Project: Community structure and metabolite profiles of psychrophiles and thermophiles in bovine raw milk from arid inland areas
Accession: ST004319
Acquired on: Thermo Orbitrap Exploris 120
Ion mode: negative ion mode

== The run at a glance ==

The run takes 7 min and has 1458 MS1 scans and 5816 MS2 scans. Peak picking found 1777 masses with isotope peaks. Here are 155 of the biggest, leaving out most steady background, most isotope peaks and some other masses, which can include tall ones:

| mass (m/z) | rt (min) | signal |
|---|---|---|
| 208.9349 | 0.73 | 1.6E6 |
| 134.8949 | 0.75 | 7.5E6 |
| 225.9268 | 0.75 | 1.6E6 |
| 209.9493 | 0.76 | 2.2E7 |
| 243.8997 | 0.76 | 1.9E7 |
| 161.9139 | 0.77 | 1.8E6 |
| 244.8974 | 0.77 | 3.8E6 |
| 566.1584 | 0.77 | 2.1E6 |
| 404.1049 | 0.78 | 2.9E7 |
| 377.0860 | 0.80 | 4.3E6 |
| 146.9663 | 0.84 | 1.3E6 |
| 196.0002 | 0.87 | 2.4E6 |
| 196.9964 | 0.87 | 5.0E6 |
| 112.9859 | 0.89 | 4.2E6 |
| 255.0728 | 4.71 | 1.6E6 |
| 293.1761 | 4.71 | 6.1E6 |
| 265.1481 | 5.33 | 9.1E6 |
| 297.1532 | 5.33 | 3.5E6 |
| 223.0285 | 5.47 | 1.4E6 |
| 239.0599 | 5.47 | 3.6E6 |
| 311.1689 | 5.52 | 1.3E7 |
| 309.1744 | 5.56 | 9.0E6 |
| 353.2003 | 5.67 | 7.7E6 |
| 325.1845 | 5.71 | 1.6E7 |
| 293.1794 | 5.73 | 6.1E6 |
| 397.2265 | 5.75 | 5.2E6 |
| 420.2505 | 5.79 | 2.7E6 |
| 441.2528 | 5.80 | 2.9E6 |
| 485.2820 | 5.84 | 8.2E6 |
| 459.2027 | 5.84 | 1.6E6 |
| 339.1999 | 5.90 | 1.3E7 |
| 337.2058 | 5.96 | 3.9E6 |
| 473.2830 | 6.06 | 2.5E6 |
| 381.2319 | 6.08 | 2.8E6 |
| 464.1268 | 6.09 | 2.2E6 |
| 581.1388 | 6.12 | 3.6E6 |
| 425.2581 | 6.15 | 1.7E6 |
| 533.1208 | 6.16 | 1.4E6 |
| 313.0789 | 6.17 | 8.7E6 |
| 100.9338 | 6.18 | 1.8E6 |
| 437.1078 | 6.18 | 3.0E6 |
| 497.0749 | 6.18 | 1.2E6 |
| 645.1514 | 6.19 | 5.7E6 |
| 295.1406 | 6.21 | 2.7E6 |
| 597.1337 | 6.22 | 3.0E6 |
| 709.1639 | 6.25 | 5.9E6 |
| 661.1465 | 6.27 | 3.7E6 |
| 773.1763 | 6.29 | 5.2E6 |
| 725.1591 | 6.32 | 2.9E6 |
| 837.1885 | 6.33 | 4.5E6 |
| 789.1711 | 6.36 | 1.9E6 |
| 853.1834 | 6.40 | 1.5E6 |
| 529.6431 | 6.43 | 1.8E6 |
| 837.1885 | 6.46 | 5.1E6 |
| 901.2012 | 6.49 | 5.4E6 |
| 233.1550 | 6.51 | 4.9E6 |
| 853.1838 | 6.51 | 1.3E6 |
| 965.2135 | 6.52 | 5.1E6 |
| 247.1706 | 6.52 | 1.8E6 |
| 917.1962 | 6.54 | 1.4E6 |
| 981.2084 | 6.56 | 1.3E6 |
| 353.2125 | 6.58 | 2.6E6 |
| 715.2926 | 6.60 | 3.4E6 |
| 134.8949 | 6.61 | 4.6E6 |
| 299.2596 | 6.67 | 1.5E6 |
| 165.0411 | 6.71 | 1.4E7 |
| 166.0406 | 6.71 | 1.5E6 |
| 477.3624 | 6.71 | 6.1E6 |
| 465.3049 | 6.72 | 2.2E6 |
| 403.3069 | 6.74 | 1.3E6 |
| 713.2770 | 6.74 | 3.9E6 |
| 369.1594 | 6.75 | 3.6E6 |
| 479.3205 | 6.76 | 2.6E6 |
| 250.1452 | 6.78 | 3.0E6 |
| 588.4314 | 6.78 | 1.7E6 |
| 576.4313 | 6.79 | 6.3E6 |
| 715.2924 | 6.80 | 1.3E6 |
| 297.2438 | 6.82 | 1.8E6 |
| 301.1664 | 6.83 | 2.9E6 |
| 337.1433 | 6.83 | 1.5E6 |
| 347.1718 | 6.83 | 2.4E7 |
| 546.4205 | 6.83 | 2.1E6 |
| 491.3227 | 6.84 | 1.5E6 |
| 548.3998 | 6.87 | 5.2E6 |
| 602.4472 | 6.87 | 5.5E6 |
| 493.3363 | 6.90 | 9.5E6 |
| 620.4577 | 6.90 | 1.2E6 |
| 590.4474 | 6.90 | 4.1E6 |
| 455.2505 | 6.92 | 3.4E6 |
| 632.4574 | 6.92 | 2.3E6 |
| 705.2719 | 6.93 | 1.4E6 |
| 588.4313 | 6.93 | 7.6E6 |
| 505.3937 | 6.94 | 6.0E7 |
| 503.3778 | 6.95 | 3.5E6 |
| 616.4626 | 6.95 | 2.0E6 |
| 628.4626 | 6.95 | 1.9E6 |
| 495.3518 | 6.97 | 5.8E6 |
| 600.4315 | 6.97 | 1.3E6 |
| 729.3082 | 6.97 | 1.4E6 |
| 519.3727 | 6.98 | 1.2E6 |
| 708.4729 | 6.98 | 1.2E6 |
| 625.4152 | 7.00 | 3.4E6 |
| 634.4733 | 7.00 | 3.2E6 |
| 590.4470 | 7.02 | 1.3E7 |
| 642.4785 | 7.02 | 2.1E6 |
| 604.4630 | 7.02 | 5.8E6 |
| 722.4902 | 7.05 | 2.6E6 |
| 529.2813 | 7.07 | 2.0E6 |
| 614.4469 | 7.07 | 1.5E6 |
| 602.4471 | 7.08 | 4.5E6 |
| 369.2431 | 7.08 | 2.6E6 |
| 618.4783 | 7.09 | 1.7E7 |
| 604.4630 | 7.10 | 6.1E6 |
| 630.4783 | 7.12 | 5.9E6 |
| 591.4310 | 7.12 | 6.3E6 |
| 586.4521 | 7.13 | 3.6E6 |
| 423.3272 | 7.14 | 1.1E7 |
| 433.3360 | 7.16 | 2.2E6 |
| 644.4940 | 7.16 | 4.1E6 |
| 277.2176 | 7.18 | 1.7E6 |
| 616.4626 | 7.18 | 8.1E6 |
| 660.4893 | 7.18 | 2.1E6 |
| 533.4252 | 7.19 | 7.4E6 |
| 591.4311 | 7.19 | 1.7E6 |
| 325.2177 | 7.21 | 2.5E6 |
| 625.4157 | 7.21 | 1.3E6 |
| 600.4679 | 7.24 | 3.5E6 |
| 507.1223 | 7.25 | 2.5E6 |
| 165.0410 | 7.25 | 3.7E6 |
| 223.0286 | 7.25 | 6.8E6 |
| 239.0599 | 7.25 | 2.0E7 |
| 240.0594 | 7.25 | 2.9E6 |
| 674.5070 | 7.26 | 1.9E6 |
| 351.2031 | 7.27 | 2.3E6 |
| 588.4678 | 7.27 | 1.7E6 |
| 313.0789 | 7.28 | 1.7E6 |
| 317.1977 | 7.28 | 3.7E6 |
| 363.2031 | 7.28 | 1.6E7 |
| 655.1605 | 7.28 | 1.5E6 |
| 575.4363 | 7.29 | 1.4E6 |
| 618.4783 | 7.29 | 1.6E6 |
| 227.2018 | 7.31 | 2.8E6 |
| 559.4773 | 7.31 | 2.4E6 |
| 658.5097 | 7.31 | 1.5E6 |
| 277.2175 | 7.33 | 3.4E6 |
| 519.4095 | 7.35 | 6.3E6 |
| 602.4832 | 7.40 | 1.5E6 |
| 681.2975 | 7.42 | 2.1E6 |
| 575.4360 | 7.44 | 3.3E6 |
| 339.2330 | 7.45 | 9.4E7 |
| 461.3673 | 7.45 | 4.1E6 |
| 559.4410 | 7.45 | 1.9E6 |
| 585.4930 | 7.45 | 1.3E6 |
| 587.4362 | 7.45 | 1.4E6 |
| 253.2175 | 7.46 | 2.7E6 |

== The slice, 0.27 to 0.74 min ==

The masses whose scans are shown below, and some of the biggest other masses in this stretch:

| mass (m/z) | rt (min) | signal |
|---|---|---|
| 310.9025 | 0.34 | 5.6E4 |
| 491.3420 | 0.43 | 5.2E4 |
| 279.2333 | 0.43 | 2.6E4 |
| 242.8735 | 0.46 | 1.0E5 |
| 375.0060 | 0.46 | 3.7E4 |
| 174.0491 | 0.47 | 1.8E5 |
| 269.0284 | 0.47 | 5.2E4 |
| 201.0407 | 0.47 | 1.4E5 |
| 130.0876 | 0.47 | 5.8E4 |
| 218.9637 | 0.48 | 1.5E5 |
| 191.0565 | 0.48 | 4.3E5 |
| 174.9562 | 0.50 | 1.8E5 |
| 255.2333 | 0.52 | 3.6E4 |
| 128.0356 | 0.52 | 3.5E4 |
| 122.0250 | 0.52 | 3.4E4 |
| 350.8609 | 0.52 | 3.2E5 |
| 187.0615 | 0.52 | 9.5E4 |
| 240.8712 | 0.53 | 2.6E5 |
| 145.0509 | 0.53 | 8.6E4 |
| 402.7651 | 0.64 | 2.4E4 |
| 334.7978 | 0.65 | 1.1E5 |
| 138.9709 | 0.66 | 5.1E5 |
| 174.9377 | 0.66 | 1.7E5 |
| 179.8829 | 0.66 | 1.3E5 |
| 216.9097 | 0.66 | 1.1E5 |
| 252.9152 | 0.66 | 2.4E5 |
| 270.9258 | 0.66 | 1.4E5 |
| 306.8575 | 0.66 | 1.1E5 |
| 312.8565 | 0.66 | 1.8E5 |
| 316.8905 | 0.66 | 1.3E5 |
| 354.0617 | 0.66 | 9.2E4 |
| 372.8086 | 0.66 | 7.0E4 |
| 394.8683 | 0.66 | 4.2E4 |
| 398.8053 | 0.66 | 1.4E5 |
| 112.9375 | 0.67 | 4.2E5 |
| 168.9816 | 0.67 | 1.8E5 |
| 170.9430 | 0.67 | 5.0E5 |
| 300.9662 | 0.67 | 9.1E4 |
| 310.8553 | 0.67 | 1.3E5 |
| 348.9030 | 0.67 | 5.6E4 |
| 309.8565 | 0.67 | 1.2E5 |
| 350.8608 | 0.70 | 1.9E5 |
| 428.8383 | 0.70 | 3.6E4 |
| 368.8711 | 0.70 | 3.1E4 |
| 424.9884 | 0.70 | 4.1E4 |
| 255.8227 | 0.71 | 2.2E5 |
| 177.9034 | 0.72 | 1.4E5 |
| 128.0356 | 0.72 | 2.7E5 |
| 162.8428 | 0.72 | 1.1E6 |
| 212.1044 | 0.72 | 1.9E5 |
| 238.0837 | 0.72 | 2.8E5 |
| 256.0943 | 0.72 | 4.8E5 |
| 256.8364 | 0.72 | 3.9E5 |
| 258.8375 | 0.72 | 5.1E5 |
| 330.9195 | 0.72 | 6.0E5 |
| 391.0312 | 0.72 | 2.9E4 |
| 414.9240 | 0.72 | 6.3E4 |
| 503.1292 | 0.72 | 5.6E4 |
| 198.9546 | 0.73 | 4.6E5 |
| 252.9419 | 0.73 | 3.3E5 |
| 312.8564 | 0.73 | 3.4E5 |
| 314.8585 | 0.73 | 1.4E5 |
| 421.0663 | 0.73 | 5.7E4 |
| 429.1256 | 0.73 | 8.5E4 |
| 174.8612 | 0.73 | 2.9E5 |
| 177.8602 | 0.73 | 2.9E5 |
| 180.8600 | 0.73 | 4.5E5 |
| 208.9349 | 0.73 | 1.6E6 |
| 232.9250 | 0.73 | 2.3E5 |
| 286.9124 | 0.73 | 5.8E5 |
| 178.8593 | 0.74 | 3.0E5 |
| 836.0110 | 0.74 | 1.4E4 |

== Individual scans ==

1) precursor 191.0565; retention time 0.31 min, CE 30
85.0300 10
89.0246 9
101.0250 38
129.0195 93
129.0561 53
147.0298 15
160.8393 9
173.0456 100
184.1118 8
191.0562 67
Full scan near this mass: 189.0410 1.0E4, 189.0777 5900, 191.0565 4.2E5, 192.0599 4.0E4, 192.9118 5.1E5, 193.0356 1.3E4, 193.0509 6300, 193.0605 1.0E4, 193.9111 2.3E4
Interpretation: Composition C7H11O6-; not identified further.
Peak assignments: 85.0300 = C4H5O2-; 89.0246 = C3H5O3-; 101.0250 = C4H5O3-; 129.0195 = C5H5O4-; 129.0561 = C6H9O3-; 147.0298 = C5H7O5-; 173.0456 = C7H9O5-; 191.0562 = C7H11O6- precursor

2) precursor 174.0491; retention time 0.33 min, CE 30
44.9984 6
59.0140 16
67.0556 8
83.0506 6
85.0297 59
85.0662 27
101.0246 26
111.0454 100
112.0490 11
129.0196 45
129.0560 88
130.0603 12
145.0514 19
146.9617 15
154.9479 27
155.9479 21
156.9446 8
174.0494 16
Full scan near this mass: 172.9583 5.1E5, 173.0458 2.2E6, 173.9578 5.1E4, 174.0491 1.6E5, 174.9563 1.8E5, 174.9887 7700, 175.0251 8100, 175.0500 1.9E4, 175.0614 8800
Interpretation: C7H9O5-; most likely C7H10O5 as [M-H]-. No structure assigned. What was isolated is the M+1 isotope of that ion.

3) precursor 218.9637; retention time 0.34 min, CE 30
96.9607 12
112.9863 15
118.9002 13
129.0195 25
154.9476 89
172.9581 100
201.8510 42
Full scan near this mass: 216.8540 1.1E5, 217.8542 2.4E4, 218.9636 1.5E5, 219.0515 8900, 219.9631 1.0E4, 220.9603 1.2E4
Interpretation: Reads as inorganic or metal-containing ion.

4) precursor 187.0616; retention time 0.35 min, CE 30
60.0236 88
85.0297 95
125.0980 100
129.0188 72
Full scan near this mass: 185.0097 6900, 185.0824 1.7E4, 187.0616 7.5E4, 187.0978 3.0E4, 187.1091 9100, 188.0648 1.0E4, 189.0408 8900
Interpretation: C8H11O5-; most likely C8H12O5 as [M-H]-. No structure assigned. Much of the strong signal is not assigned to this ion.

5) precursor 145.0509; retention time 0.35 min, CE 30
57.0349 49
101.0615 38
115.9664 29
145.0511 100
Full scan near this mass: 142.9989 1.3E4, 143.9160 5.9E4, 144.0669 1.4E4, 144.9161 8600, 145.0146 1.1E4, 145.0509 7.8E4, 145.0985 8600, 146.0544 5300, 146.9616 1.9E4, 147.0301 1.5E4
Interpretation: Composition C6H9O4-; not identified further.
Peak assignments: 57.0349 = C3H5O-; 101.0615 = C5H9O2-; 145.0511 = C6H9O4- precursor

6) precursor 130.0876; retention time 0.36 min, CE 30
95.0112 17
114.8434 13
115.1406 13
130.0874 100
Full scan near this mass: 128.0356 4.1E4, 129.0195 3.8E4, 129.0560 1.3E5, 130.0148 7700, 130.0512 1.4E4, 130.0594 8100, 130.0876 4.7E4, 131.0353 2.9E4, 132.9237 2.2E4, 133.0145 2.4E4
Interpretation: C6H12NO2-; most likely C6H13NO2 as [M-H]-. No structure assigned.

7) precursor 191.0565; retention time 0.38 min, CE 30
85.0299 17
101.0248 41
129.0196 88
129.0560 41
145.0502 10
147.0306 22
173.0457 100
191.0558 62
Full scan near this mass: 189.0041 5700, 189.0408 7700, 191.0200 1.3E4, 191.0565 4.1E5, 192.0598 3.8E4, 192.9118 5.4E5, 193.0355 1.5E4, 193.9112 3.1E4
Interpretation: Composition C7H11O6-; not identified further.
Peak assignments: 85.0299 = C4H5O2-; 101.0248 = C4H5O3-; 129.0196 = C5H5O4-; 129.0560 = C6H9O3-; 145.0502 = C6H9O4-; 147.0306 = C5H7O5-; 173.0457 = C7H9O5-; 191.0558 = C7H11O6- precursor

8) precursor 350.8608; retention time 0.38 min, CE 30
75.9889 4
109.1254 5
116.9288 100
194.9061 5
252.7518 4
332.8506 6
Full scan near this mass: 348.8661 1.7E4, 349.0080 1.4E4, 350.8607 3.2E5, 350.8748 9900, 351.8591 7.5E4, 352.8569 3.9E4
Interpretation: Reads as inorganic or metal-containing ion.

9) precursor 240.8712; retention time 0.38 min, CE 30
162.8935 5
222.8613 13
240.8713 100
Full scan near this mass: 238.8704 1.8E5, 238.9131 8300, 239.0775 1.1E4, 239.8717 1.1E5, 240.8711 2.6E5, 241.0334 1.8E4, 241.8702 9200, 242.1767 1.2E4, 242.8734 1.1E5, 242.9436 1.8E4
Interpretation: Reads as inorganic or metal-containing ion. A better scan would help confirm this.

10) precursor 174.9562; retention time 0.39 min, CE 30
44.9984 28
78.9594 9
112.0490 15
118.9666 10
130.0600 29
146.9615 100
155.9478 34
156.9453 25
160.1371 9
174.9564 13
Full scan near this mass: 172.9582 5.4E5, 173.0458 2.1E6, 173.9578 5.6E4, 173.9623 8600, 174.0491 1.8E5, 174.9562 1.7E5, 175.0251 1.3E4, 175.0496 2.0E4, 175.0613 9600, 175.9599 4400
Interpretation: Reads as inorganic or metal-containing ion. A better scan would help confirm this.

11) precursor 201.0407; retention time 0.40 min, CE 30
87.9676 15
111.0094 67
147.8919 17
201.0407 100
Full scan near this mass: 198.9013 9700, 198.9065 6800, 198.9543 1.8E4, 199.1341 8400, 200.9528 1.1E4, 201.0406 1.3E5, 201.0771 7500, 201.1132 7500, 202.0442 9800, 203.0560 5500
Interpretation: Composition C8H9O6-; not identified further.
Peak assignments: 111.0094 = C5H3O3-; 201.0407 = C8H9O6- precursor
Chance of each structure for C8H10O6 [M-H]-: 15% ethyl 5-(dioxiran-3-yl)-3,5-dioxopentanoate, CCOC(=O)CC(=O)CC(=O)C1OO1; 6% Ethyl aconitate, CCOC(=O)C=C(CC(=O)O)C(=O)O; 79% not listed

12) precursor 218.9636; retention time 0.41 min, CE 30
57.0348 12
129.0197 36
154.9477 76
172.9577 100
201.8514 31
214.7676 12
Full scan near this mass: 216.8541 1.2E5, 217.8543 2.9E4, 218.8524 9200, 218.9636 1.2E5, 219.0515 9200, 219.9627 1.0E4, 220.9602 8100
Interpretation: Reads as inorganic or metal-containing ion.

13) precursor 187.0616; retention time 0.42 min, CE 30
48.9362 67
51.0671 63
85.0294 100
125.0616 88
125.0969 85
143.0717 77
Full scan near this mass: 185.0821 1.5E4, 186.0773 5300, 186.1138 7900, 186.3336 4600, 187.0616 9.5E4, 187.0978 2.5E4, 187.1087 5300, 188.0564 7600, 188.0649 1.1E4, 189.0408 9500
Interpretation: Composition C8H11O5-; not identified further.
Peak assignments: 85.0294 = C4H5O2-; 125.0616 = C7H9O2-; 143.0717 = C7H11O3-
Chance of each structure for C8H12O5 [M-H]-: 8% 2-[(2S,5R)-5-(carboxymethyl)oxolan-2-yl]acetic acid, O=C(O)CC1CCC(CC(=O)O)O1; 92% not listed

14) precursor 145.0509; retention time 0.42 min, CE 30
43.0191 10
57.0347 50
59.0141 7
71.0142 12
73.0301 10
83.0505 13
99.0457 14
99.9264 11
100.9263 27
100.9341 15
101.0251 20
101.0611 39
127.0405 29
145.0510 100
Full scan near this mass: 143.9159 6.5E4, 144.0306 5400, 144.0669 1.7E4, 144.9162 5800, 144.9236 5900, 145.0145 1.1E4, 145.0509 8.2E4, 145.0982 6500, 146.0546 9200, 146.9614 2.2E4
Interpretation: Composition C6H9O4-; not identified further.
Peak assignments: 43.0191 = C2H3O-; 57.0347 = C3H5O-; 59.0141 = C2H3O2-; 71.0142 = C3H3O2-; 73.0301 = C3H5O2-; 83.0505 = C5H7O-; 99.0457 = C5H7O2-; 101.0251 = C4H5O3-; 101.0611 = C5H9O2-; 127.0405 = C6H7O3-; 145.0510 = C6H9O4- precursor

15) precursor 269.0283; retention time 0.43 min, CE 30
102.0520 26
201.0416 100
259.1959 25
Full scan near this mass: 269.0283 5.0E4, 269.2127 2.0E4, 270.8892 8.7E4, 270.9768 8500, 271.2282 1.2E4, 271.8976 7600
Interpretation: Composition C9H10NaO8-; not identified further. Another ion of the same compound would help confirm this.
Peak assignments: 201.0416 = C8H9O6-

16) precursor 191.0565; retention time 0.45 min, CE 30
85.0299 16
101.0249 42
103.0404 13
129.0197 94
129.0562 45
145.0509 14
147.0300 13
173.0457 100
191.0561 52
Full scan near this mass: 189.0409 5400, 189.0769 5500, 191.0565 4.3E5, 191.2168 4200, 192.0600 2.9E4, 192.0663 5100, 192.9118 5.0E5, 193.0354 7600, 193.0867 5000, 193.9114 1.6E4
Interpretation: Composition C7H11O6-; not identified further.
Peak assignments: 85.0299 = C4H5O2-; 101.0249 = C4H5O3-; 103.0404 = C4H7O3-; 129.0197 = C5H5O4-; 129.0562 = C6H9O3-; 145.0509 = C6H9O4-; 147.0300 = C5H7O5-; 173.0457 = C7H9O5-; 191.0561 = C7H11O6- precursor

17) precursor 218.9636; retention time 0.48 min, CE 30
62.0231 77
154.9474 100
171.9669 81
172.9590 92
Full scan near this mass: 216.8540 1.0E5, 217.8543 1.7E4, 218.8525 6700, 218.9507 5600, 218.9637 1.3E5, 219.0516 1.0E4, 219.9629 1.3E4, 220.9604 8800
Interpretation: Reads as inorganic or metal-containing ion.

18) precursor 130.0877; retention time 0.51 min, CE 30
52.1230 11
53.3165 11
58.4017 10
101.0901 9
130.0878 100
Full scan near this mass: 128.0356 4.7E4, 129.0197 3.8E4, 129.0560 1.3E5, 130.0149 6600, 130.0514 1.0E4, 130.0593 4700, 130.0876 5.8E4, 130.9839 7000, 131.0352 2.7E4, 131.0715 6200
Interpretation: Composition C6H12NO2-; not identified further. A better scan would help confirm this.

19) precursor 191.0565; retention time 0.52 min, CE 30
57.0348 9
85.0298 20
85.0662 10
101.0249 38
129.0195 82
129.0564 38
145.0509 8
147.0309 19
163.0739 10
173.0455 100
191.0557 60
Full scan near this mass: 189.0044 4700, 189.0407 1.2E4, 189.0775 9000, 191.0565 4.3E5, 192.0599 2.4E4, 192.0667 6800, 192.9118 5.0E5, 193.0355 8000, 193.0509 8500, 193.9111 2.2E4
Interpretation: Composition C7H11O6-; not identified further.
Peak assignments: 57.0348 = C3H5O-; 85.0298 = C4H5O2-; 85.0662 = C5H9O-; 101.0249 = C4H5O3-; 129.0195 = C5H5O4-; 129.0564 = C6H9O3-; 145.0509 = C6H9O4-; 147.0309 = C5H7O5-; 173.0455 = C7H9O5-; 191.0557 = C7H11O6- precursor

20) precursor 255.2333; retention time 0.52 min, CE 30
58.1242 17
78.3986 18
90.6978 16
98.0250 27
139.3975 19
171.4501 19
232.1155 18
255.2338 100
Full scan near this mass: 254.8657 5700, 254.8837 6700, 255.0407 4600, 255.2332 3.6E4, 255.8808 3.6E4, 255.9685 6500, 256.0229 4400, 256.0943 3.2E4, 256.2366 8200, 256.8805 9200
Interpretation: Best ion formula, uncertain: C16H31O2-. A better scan would help confirm this. Much of the strong signal is not assigned to this ion. The spectrum may be mixed.

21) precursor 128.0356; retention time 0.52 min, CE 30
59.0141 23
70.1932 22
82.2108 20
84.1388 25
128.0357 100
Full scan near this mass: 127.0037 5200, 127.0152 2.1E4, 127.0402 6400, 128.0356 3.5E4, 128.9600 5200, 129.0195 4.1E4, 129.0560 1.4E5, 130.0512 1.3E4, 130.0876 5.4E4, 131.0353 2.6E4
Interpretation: Composition C5H6NO3-; not identified further. A better scan would help confirm this.

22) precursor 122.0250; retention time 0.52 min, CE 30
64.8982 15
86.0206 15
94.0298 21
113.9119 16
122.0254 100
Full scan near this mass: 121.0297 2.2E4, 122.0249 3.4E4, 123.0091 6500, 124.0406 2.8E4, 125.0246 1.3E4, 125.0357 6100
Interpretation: C6H4NO2-; most likely C6H5NO2 as [M-H]-. No structure assigned.

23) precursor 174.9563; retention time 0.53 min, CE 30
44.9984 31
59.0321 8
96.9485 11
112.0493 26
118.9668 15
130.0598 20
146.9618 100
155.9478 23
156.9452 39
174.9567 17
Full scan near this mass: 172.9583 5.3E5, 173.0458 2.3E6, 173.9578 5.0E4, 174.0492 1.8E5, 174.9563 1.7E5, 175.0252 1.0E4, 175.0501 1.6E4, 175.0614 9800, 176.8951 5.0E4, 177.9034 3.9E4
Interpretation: Best ion formula, uncertain: CH5O6P2-. A better scan would help confirm this.

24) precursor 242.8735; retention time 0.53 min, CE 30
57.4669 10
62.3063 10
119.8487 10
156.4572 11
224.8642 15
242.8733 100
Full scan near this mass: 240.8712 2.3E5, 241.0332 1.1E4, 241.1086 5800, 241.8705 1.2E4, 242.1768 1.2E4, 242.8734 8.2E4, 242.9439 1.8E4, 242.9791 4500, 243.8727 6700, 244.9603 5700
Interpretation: Reads as inorganic or metal-containing ion. A better scan would help confirm this.

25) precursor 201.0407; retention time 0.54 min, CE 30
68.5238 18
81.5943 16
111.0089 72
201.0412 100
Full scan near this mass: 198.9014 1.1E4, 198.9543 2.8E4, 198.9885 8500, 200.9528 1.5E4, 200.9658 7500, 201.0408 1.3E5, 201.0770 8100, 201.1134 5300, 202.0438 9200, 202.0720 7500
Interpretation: Composition C8H9O6-; not identified further. A better scan would help confirm this.
Peak assignments: 111.0089 = C5H3O3-; 201.0412 = C8H9O6- precursor
Chance of each structure for C8H10O6 [M-H]-: 6% ethyl 5-(dioxiran-3-yl)-3,5-dioxopentanoate, CCOC(=O)CC(=O)CC(=O)C1OO1; 4% Ethyl aconitate, CCOC(=O)C=C(CC(=O)O)C(=O)O; 90% not listed

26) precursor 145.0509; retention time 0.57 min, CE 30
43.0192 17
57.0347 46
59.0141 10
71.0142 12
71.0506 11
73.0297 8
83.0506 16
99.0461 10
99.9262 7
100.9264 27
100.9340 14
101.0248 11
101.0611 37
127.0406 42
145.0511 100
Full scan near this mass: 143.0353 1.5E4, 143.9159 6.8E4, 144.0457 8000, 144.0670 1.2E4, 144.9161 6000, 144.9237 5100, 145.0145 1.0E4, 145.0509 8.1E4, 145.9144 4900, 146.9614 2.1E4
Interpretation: Composition C6H9O4-; not identified further.
Peak assignments: 43.0192 = C2H3O-; 57.0347 = C3H5O-; 59.0141 = C2H3O2-; 71.0142 = C3H3O2-; 71.0506 = C4H7O-; 73.0297 = C3H5O2-; 83.0506 = C5H7O-; 99.0461 = C5H7O2-; 101.0248 = C4H5O3-; 101.0611 = C5H9O2-; 127.0406 = C6H7O3-; 145.0511 = C6H9O4- precursor

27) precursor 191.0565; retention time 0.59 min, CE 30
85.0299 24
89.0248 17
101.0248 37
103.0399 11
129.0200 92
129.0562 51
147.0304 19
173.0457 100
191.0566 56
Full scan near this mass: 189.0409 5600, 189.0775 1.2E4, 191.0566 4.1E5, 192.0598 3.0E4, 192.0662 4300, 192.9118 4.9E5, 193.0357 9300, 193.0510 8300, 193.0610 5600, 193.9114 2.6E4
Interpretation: Composition C7H11O6-; not identified further.
Peak assignments: 85.0299 = C4H5O2-; 89.0248 = C3H5O3-; 101.0248 = C4H5O3-; 103.0399 = C4H7O3-; 129.0200 = C5H5O4-; 129.0562 = C6H9O3-; 147.0304 = C5H7O5-; 173.0457 = C7H9O5-; 191.0566 = C7H11O6- precursor

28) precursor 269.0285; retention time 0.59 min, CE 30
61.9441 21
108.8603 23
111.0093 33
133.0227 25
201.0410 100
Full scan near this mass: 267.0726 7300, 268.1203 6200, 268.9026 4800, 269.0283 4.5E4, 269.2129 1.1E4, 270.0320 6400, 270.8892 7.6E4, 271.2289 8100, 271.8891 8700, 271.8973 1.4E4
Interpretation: Composition C9H10NaO8-; not identified further. Another ion of the same compound would help confirm this.
Peak assignments: 111.0093 = C5H3O3-; 201.0410 = C8H9O6-

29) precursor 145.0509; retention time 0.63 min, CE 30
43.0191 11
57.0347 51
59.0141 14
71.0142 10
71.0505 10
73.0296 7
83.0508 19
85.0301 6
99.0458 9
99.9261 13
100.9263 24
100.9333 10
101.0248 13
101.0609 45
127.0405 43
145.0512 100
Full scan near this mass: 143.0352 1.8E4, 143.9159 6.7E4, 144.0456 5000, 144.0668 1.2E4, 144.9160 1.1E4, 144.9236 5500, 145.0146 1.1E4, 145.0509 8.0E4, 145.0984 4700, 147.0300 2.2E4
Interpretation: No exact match. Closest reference: 3-Hydroxyglutaric acid, O=C(O)CC(O)CC(=O)O ([M-H]- 147.0299), shifted by -1.9793 (+CH2 -O). Formula C6H10O4, [M-H]-. The link is tentative.
Peak assignments: 43.0191 = C2H3O-; 57.0347 = C3H5O-; 59.0141 = C2H3O2-; 83.0508 = C5H7O-; 85.0301 = C4H5O2-; 99.0458 = C5H7O2-; 101.0248 = C4H5O3-; 101.0609 = C5H9O2-; 127.0405 = C6H7O3-; 145.0512 = C6H9O4- precursor

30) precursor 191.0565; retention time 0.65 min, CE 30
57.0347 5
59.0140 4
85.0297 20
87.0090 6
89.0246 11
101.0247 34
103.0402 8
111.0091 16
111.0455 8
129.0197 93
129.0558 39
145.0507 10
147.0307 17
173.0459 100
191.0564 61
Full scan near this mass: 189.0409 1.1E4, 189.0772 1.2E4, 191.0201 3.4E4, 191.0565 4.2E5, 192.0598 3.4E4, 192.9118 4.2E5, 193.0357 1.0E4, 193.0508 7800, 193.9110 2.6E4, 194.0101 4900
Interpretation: Composition C7H11O6-; not identified further.
Peak assignments: 57.0347 = C3H5O-; 85.0297 = C4H5O2-; 87.0090 = C3H3O3-; 89.0246 = C3H5O3-; 101.0247 = C4H5O3-; 103.0402 = C4H7O3-; 111.0091 = C5H3O3-; 111.0455 = C6H7O2-; 129.0197 = C5H5O4-; 129.0558 = C6H9O3-; 145.0507 = C6H9O4-; 147.0307 = C5H7O5-; 173.0459 = C7H9O5-; 191.0564 = C7H11O6- precursor

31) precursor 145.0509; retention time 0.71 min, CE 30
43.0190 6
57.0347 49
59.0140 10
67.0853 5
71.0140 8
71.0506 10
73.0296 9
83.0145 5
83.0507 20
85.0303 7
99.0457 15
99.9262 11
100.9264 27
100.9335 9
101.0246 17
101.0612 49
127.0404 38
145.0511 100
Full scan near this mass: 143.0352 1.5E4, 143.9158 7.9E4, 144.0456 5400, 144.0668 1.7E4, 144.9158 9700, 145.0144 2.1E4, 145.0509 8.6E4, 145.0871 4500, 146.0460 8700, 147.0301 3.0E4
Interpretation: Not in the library, but it fragments like 3-Hydroxyglutaric acid (O=C(O)CC(O)CC(=O)O) offset by -1.9793 = +CH2 -O. Formula C6H10O4, [M-H]-. The formula is firmer than the structure.
Peak assignments: 43.0190 = C2H3O-; 57.0347 = C3H5O-; 59.0140 = C2H3O2-; 83.0507 = C5H7O-; 85.0303 = C4H5O2-; 99.0457 = C5H7O2-; 101.0246 = C4H5O3-; 101.0612 = C5H9O2-; 127.0404 = C6H7O3-; 145.0511 = C6H9O4- precursor

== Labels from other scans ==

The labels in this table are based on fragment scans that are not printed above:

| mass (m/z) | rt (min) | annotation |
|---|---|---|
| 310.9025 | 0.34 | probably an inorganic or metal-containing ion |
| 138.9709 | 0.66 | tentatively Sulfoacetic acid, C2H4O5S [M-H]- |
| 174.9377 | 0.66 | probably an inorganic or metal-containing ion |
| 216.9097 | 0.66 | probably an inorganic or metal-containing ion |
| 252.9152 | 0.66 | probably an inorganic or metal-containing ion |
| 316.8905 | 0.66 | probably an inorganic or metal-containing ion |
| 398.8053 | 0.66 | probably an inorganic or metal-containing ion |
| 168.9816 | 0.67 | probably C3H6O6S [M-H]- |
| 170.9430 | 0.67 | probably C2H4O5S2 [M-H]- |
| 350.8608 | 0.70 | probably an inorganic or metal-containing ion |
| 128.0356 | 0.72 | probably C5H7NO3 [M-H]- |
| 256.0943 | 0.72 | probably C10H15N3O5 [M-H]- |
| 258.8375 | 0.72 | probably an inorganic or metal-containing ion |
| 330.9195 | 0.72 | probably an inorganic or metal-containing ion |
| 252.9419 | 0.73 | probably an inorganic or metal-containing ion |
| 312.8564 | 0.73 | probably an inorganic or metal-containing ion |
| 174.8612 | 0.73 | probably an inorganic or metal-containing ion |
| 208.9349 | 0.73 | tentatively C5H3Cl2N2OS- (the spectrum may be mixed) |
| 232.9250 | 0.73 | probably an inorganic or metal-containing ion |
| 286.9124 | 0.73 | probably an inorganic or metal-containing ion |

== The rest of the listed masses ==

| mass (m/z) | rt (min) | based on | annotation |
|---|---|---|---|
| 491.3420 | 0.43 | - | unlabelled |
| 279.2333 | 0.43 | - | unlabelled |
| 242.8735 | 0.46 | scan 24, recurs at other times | probably an inorganic or metal-containing ion (perhaps background, or a peak's tail) |
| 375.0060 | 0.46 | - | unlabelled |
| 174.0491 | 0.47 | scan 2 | perhaps an isotope peak of C7H9O5- |
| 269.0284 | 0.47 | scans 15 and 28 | probably C9H10NaO8- |
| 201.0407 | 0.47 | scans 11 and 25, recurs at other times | C8H9O6- (perhaps background, or a peak's tail) |
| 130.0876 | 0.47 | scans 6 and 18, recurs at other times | probably C6H13NO2 [M-H]- (perhaps background, or a peak's tail) |
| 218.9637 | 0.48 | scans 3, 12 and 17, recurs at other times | probably an inorganic or metal-containing ion (perhaps background, or a peak's tail) |
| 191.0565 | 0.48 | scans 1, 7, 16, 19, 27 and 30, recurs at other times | C7H11O6- (perhaps background, or a peak's tail) |
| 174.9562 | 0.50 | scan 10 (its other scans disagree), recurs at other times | probably an inorganic or metal-containing ion (perhaps background, or a peak's tail) |
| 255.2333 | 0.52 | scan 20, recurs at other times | tentatively C16H31O2- (the spectrum may be mixed) (perhaps background, or a peak's tail) |
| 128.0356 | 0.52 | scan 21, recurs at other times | probably C5H6NO3- (perhaps background, or a peak's tail) |
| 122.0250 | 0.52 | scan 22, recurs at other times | probably C6H5NO2 [M-H]- (perhaps background, or a peak's tail) |
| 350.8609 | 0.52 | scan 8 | probably an inorganic or metal-containing ion |
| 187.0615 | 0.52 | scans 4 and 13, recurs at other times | probably C8H12O5 [M-H]- (the spectrum may be mixed) (perhaps background, or a peak's tail) |
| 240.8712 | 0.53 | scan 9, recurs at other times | probably an inorganic or metal-containing ion (perhaps background, or a peak's tail) |
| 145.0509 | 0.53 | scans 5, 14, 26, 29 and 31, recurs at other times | probably C6H10O4 [M-H]- (perhaps background, or a peak's tail) |
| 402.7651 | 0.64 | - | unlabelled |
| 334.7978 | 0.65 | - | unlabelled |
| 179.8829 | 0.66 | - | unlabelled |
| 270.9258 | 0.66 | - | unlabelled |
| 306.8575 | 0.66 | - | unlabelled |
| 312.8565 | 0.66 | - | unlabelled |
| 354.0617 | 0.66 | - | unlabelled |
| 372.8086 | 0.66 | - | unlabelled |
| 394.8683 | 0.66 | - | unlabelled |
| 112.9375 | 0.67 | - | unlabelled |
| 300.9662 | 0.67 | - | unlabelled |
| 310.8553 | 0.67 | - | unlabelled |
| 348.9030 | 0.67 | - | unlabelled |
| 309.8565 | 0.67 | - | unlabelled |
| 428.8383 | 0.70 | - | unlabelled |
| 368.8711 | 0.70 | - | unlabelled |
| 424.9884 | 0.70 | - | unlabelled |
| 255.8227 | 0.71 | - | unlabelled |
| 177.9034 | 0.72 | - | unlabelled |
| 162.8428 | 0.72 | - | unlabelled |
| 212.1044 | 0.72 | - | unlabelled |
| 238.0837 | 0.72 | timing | probably [M-H-H2O]- of the molecule that gives 256.0943 (C10H15N3O5) |
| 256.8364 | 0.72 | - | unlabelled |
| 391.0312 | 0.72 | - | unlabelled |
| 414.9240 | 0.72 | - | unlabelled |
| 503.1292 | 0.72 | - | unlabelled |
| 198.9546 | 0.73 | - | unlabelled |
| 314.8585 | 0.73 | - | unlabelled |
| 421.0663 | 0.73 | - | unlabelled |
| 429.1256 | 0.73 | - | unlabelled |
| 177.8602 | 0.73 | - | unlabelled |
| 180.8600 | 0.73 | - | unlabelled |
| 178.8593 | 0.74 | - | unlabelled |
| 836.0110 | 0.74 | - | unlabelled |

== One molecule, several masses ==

- At 0.72 min, 2 masses probably come from one molecule, C10H15N3O5: 256.0943 [M-H]- and 238.0837 [M-H-H2O]-.